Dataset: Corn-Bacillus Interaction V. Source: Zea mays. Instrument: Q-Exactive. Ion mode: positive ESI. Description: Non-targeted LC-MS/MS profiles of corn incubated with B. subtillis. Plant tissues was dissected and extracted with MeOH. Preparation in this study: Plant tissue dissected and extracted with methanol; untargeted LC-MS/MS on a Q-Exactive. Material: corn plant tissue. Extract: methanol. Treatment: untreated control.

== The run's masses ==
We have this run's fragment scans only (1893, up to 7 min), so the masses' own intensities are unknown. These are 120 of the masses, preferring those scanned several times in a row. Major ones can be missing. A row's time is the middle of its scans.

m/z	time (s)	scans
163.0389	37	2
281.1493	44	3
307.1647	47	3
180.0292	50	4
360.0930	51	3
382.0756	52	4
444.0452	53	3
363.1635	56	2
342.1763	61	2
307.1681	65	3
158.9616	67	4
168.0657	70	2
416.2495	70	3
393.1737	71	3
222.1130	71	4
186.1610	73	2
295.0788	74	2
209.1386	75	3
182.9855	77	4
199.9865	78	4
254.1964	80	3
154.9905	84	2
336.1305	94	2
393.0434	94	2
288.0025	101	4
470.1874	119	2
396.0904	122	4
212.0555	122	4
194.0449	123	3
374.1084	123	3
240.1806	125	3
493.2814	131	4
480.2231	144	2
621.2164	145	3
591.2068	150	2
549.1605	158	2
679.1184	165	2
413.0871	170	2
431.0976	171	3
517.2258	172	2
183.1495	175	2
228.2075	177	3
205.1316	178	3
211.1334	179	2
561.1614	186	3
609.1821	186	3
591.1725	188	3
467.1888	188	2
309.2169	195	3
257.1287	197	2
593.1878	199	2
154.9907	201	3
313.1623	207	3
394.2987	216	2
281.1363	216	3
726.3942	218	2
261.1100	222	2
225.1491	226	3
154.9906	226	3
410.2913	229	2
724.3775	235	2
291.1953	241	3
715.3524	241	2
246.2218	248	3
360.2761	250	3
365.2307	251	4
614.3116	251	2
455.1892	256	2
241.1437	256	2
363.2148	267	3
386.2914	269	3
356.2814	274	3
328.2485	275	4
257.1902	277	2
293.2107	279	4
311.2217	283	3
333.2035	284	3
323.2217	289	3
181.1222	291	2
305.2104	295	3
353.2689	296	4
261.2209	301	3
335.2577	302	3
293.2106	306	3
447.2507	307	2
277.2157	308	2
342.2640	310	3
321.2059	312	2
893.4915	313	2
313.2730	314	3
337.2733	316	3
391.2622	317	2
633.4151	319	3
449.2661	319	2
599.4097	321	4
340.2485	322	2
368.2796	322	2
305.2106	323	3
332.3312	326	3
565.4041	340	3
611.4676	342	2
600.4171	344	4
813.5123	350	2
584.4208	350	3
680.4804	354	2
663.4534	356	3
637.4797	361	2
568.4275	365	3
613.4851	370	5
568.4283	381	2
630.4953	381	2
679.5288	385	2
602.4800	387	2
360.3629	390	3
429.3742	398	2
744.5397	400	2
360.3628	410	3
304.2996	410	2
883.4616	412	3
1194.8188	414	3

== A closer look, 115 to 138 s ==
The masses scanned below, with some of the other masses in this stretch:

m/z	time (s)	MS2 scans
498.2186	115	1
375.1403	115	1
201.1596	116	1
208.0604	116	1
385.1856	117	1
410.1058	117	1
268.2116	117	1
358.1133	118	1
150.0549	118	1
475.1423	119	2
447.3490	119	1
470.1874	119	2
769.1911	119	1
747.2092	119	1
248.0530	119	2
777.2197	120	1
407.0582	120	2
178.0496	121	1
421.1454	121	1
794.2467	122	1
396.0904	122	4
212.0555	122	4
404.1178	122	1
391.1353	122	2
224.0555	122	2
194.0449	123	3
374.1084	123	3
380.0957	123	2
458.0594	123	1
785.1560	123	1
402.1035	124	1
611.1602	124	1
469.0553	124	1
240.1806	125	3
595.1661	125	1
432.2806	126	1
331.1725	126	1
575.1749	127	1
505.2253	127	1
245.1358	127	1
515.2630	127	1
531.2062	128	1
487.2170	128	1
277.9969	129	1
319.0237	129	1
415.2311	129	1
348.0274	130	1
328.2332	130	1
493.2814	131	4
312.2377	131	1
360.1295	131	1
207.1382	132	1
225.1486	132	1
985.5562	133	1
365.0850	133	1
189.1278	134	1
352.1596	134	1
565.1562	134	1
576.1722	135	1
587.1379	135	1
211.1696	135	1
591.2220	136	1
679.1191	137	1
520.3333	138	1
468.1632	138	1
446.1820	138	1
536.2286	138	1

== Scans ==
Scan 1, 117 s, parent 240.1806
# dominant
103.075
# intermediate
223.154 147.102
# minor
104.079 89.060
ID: Best structure, with high confidence: Tetraglyme, COCCOCCOCCOCCOC (C10H22O5, [M+NH4]+). Likely class: Organooxygen compounds.
Fragment ions:
223.154: C10H23O5+ loss of NH3
147.102: C7H15O3+ (*CCOCCOCCOC)
103.075: C5H11O2+ (*CCOCCOC)
Possible structures for C10H22O5 [M+NH4]+ (probability):
0.97 Tetraglyme, COCCOCCOCCOCCOC
0.03 none of these

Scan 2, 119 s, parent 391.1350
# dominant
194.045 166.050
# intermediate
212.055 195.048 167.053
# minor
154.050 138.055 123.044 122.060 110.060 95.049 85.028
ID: [M+NH4]+ of C15H19NO10: DIMBOA + O-Hex, COc1ccc2c(c1)OC(OC1OC(CO)C(O)C(O)C1O)C(=O)N2O, or an isomer much like it. Likely class: Organooxygen compounds.
Fragment ions:
212.055: C9H10NO5+
194.045: C9H8NO4+
166.050: C8H8NO3+
154.050: C7H8NO3+
138.055: C7H8NO2+
123.044: C7H7O2+
110.060: C6H8NO+
85.028: C4H5O2+

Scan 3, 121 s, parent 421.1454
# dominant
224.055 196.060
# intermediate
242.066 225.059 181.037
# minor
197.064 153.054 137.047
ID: Likely COc1ccc2c(c1OC)OC(OC1OC(CO)C(O)C(O)C1O)C(=O)N2O or a close isomer (C16H21NO11, [M+NH4]+). Likely class: Organooxygen compounds.
Fragment ions:
242.066: C10H12NO6+
224.055: C10H10NO5+
196.060: C9H10NO4+
181.037: C8H7NO4+•
153.054: C8H9O3+

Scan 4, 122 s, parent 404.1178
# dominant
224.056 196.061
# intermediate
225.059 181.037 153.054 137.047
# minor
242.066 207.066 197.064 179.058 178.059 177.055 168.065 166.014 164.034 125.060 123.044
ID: Appears at about the same time as scan 3, and the two masses fit one molecule, C16H21NO11, as [M+NH4]+ there and [M+H]+ here. Tentatively COc1ccc2c(c1OC)OC(OC1OC(CO)C(O)C(O)C1O)C(=O)N2O or a related isomer (C16H21NO11, [M+H]+). Likely class: Organooxygen compounds.
Fragment ions:
224.056: C10H10NO5+
207.066: C11H11O4+
196.061: C9H10NO4+
181.037: C8H7NO4+•
153.054: C8H9O3+
137.047: C7H7NO2+•

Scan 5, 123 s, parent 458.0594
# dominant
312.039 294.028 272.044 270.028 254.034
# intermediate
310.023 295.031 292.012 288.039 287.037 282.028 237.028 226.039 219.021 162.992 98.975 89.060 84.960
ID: Mass differences fit C6H8O6 to 282.028. Small ions: 89.060 C4H9O2+. Often a marker: 89.060 (polyethylene glycol unit); isomers are possible. Tentative formulas, best first: C12H21NNaO14S+ 0.14. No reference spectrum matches.

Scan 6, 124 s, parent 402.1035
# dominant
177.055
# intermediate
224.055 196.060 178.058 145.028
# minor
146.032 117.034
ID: Ion C16H20NO11+, likely [M+NH4]+ of C16H16O11; structure open.
Fragment ions:
224.055: C10H10NO5+
196.060: C9H10NO4+
177.055: C10H9O3+
145.028: C9H5O2+

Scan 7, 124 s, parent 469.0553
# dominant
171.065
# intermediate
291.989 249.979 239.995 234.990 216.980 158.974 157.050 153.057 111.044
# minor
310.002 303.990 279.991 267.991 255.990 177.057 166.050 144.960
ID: Tentative formulas, best first: C18H17N2O11S+ 0.18. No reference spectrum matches.

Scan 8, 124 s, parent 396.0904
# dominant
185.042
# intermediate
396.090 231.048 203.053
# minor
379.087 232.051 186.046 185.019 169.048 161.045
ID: Appears at about the same time as scan 2, and the two masses fit one molecule, C15H19NO10, as [M+NH4]+ there and [M+Na]+ here. Likely DIMBOA + O-Hex, COc1ccc2c(c1)OC(OC1OC(CO)C(O)C(O)C1O)C(=O)N2O or a close isomer (C15H19NO10, [M+Na]+).
Fragment ions:
396.090: C15H19NNaO10+ precursor
231.048: C7H12NaO7+
203.053: C6H12NaO6+
185.042: C6H10NaO5+
161.045: C6H9O5+

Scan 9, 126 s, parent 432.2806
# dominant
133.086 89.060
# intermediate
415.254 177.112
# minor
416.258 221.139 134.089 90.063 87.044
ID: [M+NH4]+ of C18H38O10, probably Nonaethylene glycol, OCCOCCOCCOCCOCCOCCOCCOCCOCCO.
Fragment ions:
415.254: C18H39O10+ loss of NH3
177.112: C8H17O4+ (*CCOCCOCCOCCO)
133.086: C6H13O3+ (*CCOCCOCCO)
89.060: C4H9O2+ (*CCOCCO)
87.044: C4H7O2+
Possible structures for C18H38O10 [M+NH4]+ (probability):
0.87 Nonaethylene glycol, OCCOCCOCCOCCOCCOCCOCCOCCOCCO
0.13 none of these

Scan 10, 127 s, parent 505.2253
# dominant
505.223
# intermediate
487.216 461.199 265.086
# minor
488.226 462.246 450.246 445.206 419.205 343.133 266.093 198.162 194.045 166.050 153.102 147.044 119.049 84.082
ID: Mass differences fit H2O to 487.216, C2H4O2 to 445.206. Small ions: 153.102 C8H13N2O+, 84.082 C5H10N+. Often a marker: 84.082 (lysine or pipecolate immonium); isomers are possible. No formula scored well. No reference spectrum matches.

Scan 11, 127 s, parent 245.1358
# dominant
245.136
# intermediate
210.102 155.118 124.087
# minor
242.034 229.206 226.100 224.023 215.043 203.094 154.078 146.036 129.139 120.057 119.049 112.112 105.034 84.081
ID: Elutes with scan 1, and together they fit one molecule, C10H22O5, as [M+NH4]+ there and [M+Na]+ here. Going by this scan only: Small ions: 155.118 C8H15N2O+, 129.139 C7H17N2+, 112.112 C7H14N+, 84.081 C5H10N+. Often a marker: 84.081 (lysine or pipecolate immonium); isomers are possible. No formula scored well. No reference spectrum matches.

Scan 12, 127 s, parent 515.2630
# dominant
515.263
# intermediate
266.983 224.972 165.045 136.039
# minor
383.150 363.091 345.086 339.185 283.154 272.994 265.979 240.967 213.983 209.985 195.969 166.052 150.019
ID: The ion is C28H36N4NaO4+. This ion alone may not settle the call.

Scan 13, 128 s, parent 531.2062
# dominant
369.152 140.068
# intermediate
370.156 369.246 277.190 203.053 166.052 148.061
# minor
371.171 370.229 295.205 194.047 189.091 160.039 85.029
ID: Ion C22H36NaO13+, likely [M+Na]+ of C22H36O13; structure open.

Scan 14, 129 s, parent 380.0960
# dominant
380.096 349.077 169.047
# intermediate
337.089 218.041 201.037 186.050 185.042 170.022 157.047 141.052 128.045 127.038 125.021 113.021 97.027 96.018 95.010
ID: Ion C15H19NNaO9+, likely [M+Na]+ of C15H19NO9; structure open.
Fragment ions:
380.096: C15H19NNaO9+ precursor
349.077: C14H16NNaO8+•
337.089: C14H18NaO8+ loss of HNCO
218.041: C9H9NNaO4+
201.037: C6H10NaO6+
185.042: C6H10NaO5+
170.022: C8H5NNaO2+
169.047: C6H10NaO4+
157.047: C5H10NaO4+
141.052: C5H10NaO3+
127.038: C6H7O3+
125.021: C4H6NaO3+
113.021: C3H6NaO3+
95.010: C3H4NaO2+
Possible structures for C15H19NO9 [M+Na]+ (probability):
0.45 CON1C(=O)C(OC2OC(CO)C(O)C(O)C2O)Oc2ccccc21
0.55 none of these

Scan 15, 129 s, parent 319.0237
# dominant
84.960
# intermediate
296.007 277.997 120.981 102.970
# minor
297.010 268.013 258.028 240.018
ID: Probably not a sample metabolite as such: calcium adduct ion, CaC12H11N2O6+.

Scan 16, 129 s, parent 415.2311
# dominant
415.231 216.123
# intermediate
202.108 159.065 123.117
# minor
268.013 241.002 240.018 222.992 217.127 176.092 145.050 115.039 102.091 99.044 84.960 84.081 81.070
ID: Small ions: 123.117 C9H15+, 115.039 C5H7O3+, 102.091 C5H12NO+, 99.044 C5H7O2+, 84.081 C5H10N+, 81.070 C6H9+. No formula scored well. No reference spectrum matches.

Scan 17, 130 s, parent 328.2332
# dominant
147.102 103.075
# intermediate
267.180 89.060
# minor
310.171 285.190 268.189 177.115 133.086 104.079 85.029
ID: Tentatively COCCOCCOCCOCCOCCOCCOC or a related isomer (C14H30O7, [M+NH4]+). Likely class: Organooxygen compounds.
Fragment ions:
267.180: C12H27O6+ loss of C2H7NO
147.102: C7H15O3+
133.086: C6H13O3+
103.075: C5H11O2+
89.060: C4H9O2+
Possible structures for C14H30O7 [M+NH4]+ (probability):
0.32 COCCOCCOCCOCCOCCOCCOC
0.06 COCCOCCOCCOCCCOCCOCCO
0.05 OCCOCCOCCCOCCCOCCOCCO
0.57 none of these

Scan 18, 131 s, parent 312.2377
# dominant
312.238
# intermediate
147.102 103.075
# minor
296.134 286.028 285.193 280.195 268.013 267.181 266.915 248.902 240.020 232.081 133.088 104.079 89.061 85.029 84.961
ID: Tentative composition C14H34NO6+. This spectrum alone may not be enough to confirm it.
Fragment ions:
312.238: C14H34NO6+ precursor
267.181: C12H27O6+ loss of C2H7N
147.102: C7H15O3+
103.075: C5H11O2+
89.061: C4H9O2+
85.029: C4H5O2+

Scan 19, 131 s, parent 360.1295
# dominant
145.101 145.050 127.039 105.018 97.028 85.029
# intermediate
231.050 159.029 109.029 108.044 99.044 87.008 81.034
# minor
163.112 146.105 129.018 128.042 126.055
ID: Likely O=C(O)CC(=O)OCC1OC(Oc2ccccc2)C(O)C(O)C1O or a close isomer (C15H18O9, [M+NH4]+).
Fragment ions:
231.050: C9H11O7+
163.112: C11H15O+
159.029: C6H7O5+
145.101: C11H13+
145.050: C6H9O4+
129.018: C5H5O4+
127.039: C6H7O3+
109.029: C6H5O2+
105.018: C3H5O4+
99.044: C5H7O2+
97.028: C5H5O2+
87.008: C3H3O3+
85.029: C4H5O2+
81.034: C5H5O+

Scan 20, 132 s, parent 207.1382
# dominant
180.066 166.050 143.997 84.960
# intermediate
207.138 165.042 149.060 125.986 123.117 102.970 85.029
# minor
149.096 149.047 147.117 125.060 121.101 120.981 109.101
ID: Tentative composition C13H19O2+. Much of the strong signal is not assigned to this ion.

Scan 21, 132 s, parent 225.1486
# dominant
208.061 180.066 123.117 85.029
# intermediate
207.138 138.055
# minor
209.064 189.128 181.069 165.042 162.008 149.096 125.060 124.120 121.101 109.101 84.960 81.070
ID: Ion C13H21O3+, likely [M+H]+ of C13H20O3; structure open. Much of the strong signal is not assigned to this ion.

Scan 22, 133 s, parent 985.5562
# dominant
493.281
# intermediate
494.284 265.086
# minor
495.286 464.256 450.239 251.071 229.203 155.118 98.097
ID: Tentative composition C56H73N8O8+.
Fragment ions:
229.203: C11H25N4O+
155.118: C8H15N2O+

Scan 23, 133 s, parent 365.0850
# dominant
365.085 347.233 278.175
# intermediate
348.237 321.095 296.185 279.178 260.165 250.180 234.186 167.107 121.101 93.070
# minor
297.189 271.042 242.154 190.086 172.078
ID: Comes out with scan 19, and together they fit one molecule, C15H18O9, as [M+NH4]+ there and [M+Na]+ here. So this ion is probably C15H18NaO9+.

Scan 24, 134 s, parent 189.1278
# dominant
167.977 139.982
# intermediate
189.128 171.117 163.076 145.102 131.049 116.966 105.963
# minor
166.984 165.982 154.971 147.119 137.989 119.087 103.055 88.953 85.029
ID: Tentative composition C13H17O+. May be an in-source fragment. Much of the strong signal is not assigned to this ion.

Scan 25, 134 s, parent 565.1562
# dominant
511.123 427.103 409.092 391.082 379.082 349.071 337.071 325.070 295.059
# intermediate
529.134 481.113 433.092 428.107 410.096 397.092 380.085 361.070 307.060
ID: The ion is C26H29O14+. Likely class: Flavonoids.
Fragment ions:
529.134: C26H25O12+ loss of 2 H2O
511.123: C26H23O11+ loss of 3 H2O
481.113: C25H21O10+
433.092: C24H17O8+
427.103: C22H19O9+
397.092: C21H17O8+
337.071: C19H13O6+
325.070: C18H13O6+
307.060: C18H11O5+
295.059: C17H11O5+

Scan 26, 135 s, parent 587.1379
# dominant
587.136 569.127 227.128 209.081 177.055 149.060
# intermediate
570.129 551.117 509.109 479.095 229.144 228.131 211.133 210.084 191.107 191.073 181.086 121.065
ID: Ion C26H28NaO14+, likely [M+Na]+ of C26H28O14; structure open.
Fragment ions:
587.136: C26H28NaO14+ precursor
569.127: C26H26NaO13+ loss of H2O
509.109: C26H21O11+
479.095: C23H20NaO10+
229.144: C12H21O4+
227.128: C12H19O4+
211.133: C12H19O3+
209.081: C11H13O4+
191.107: C12H15O2+
181.086: C10H13O3+
177.055: C10H9O3+
149.060: C9H9O2+
121.065: C8H9O+

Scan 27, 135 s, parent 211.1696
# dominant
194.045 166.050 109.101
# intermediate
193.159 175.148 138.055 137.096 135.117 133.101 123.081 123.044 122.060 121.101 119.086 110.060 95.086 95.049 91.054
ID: Ion C13H23O2+, likely [M+H]+ of C13H22O2; structure open. Much of the strong signal is not assigned to this ion.

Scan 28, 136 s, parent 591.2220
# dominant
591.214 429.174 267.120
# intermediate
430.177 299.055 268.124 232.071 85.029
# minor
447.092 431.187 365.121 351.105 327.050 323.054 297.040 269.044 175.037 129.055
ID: Small ions: 85.029 C4H5O2+. Tentative formulas, best first: C31H36NaO10+ 0.11. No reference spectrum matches.

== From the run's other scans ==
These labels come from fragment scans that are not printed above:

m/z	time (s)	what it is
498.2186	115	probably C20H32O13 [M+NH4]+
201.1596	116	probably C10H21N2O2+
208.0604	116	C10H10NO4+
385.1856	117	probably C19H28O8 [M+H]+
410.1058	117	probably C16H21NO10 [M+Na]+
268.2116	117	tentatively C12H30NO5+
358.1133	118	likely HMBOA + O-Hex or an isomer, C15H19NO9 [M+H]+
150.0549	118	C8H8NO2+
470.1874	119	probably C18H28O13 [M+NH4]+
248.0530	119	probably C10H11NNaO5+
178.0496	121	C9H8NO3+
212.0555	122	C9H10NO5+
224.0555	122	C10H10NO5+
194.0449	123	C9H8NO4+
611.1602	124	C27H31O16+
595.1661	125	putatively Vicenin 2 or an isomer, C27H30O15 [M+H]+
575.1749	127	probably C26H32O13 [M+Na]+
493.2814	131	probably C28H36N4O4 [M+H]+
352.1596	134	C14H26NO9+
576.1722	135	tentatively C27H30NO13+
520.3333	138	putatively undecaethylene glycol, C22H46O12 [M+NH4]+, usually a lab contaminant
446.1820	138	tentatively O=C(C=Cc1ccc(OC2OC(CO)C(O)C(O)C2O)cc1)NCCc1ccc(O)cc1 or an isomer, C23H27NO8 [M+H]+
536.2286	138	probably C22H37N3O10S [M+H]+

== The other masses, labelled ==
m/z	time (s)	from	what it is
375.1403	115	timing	probably [M+NH4]+ of the molecule that gives 358.1133 (likely HMBOA + O-Hex or an isomer)
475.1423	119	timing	probably [M+Na]+ of the molecule that gives 470.1874 (C18H28O13)
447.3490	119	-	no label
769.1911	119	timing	probably [2M+Na]+ of the molecule that gives 391.1353 (DIMBOA + O-Hex or an isomer)
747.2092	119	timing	probably [2M+H]+ of the molecule that gives 391.1353 (DIMBOA + O-Hex or an isomer)
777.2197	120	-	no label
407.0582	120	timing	probably [M+Na]+ of the molecule that gives 402.1035 (C16H16O11)
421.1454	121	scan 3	likely COc1ccc2c(c1OC)OC(OC1OC(CO)C(O)C(O)C1O)C(=O)N2O or an isomer, C16H21NO11 [M+NH4]+
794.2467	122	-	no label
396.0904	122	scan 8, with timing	probably [M+Na]+ of the molecule that gives 391.1353 (DIMBOA + O-Hex or an isomer)
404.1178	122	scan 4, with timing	probably [M+H]+ of the molecule that gives 421.1454 (C16H21NO11)
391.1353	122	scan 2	DIMBOA + O-Hex or an isomer, C15H19NO10 [M+NH4]+
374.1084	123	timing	probably [M+H]+ of the molecule that gives 391.1353 (DIMBOA + O-Hex or an isomer)
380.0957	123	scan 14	probably C15H19NO9 [M+Na]+
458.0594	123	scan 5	no label
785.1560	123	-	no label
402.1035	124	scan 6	probably C16H16O11 [M+NH4]+
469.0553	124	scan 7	no label
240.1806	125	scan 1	Tetraglyme, C10H22O5 [M+NH4]+, usually a lab contaminant
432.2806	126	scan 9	likely Nonaethylene glycol, C18H38O10 [M+NH4]+, usually a lab contaminant
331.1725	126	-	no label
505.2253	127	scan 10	no label
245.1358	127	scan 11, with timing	probably [M+Na]+ of the molecule that gives 240.1806 (Tetraglyme), usually a lab contaminant
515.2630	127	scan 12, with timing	probably [M+Na]+ of the molecule that gives 493.2814 (C28H36N4O4)
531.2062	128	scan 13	probably C22H36O13 [M+Na]+
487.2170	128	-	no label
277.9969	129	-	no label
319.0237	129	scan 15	probably a calcium adduct ion
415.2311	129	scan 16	no label
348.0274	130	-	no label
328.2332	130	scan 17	tentatively COCCOCCOCCOCCOCCOCCOC or an isomer, C14H30O7 [M+NH4]+, usually a lab contaminant
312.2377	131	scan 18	tentatively C14H34NO6+
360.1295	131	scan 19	likely O=C(O)CC(=O)OCC1OC(Oc2ccccc2)C(O)C(O)C1O or an isomer, C15H18O9 [M+NH4]+
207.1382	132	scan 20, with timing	probably [M+H-H2O]+ of the molecule that gives 225.1486 (C13H20O3)
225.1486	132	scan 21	probably C13H20O3 [M+H]+ (the spectrum may be mixed)
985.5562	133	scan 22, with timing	probably [2M+H]+ of the molecule that gives 493.2814 (C28H36N4O4)
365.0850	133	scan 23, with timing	probably [M+Na]+ of the molecule that gives 360.1295 (likely O=C(O)CC(=O)OCC1OC(Oc2ccccc2)C(O)C(O)C1O or an isomer)
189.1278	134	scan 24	tentatively C13H17O+ (the spectrum may be mixed)
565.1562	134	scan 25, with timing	probably [M+H]+ of the molecule that gives 587.1379 (C26H28O14)
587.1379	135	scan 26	probably C26H28O14 [M+Na]+
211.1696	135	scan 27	probably C13H22O2 [M+H]+ (the spectrum may be mixed)
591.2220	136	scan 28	no label
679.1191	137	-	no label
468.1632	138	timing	probably [M+Na]+ of the molecule that gives 446.1820 (C23H27NO8)

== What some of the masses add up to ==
- At 118 s, 2 masses probably come from one molecule, likely HMBOA + O-Hex or an isomer (C15H19NO9): 358.1133 [M+H]+ and 375.1403 [M+NH4]+.
- At 119 s, 2 masses probably come from one molecule, C18H28O13: 470.1874 [M+NH4]+ and 475.1423 [M+Na]+.
- At 121 s, 2 masses probably come from one molecule, likely COc1ccc2c(c1OC)OC(OC1OC(CO)C(O)C(O)C1O)C(=O)N2O or an isomer (C16H21NO11): 421.1454 [M+NH4]+ and 404.1178 [M+H]+.
- At 122 s, 5 masses probably come from one molecule, DIMBOA + O-Hex or an isomer (C15H19NO10): 391.1353 [M+NH4]+, 374.1084 [M+H]+, 396.0904 [M+Na]+, 747.2092 [2M+H]+ and 769.1911 [2M+Na]+.
- At 124 s, 2 masses probably come from one molecule, C16H16O11: 402.1035 [M+NH4]+ and 407.0582 [M+Na]+.
- At 125 s, 2 masses probably come from one molecule, Tetraglyme (C10H22O5), usually a lab contaminant: 240.1806 [M+NH4]+ and 245.1358 [M+Na]+.
- At 131 s, 3 masses probably come from one molecule, C28H36N4O4: 493.2814 [M+H]+, 515.2630 [M+Na]+ and 985.5562 [2M+H]+.
- At 131 s, 2 masses probably come from one molecule, likely O=C(O)CC(=O)OCC1OC(Oc2ccccc2)C(O)C(O)C1O or an isomer (C15H18O9): 360.1295 [M+NH4]+ and 365.0850 [M+Na]+.
- At 132 s, 2 masses probably come from one molecule, C13H20O3: 225.1486 [M+H]+ and 207.1382 [M+H-H2O]+.
- At 135 s, 2 masses probably come from one molecule, C26H28O14: 587.1379 [M+Na]+ and 565.1562 [M+H]+.
- At 138 s, 2 masses probably come from one molecule, tentatively O=C(C=Cc1ccc(OC2OC(CO)C(O)C(O)C2O)cc1)NCCc1ccc(O)cc1 or an isomer (C23H27NO8): 446.1820 [M+H]+ and 468.1632 [M+Na]+.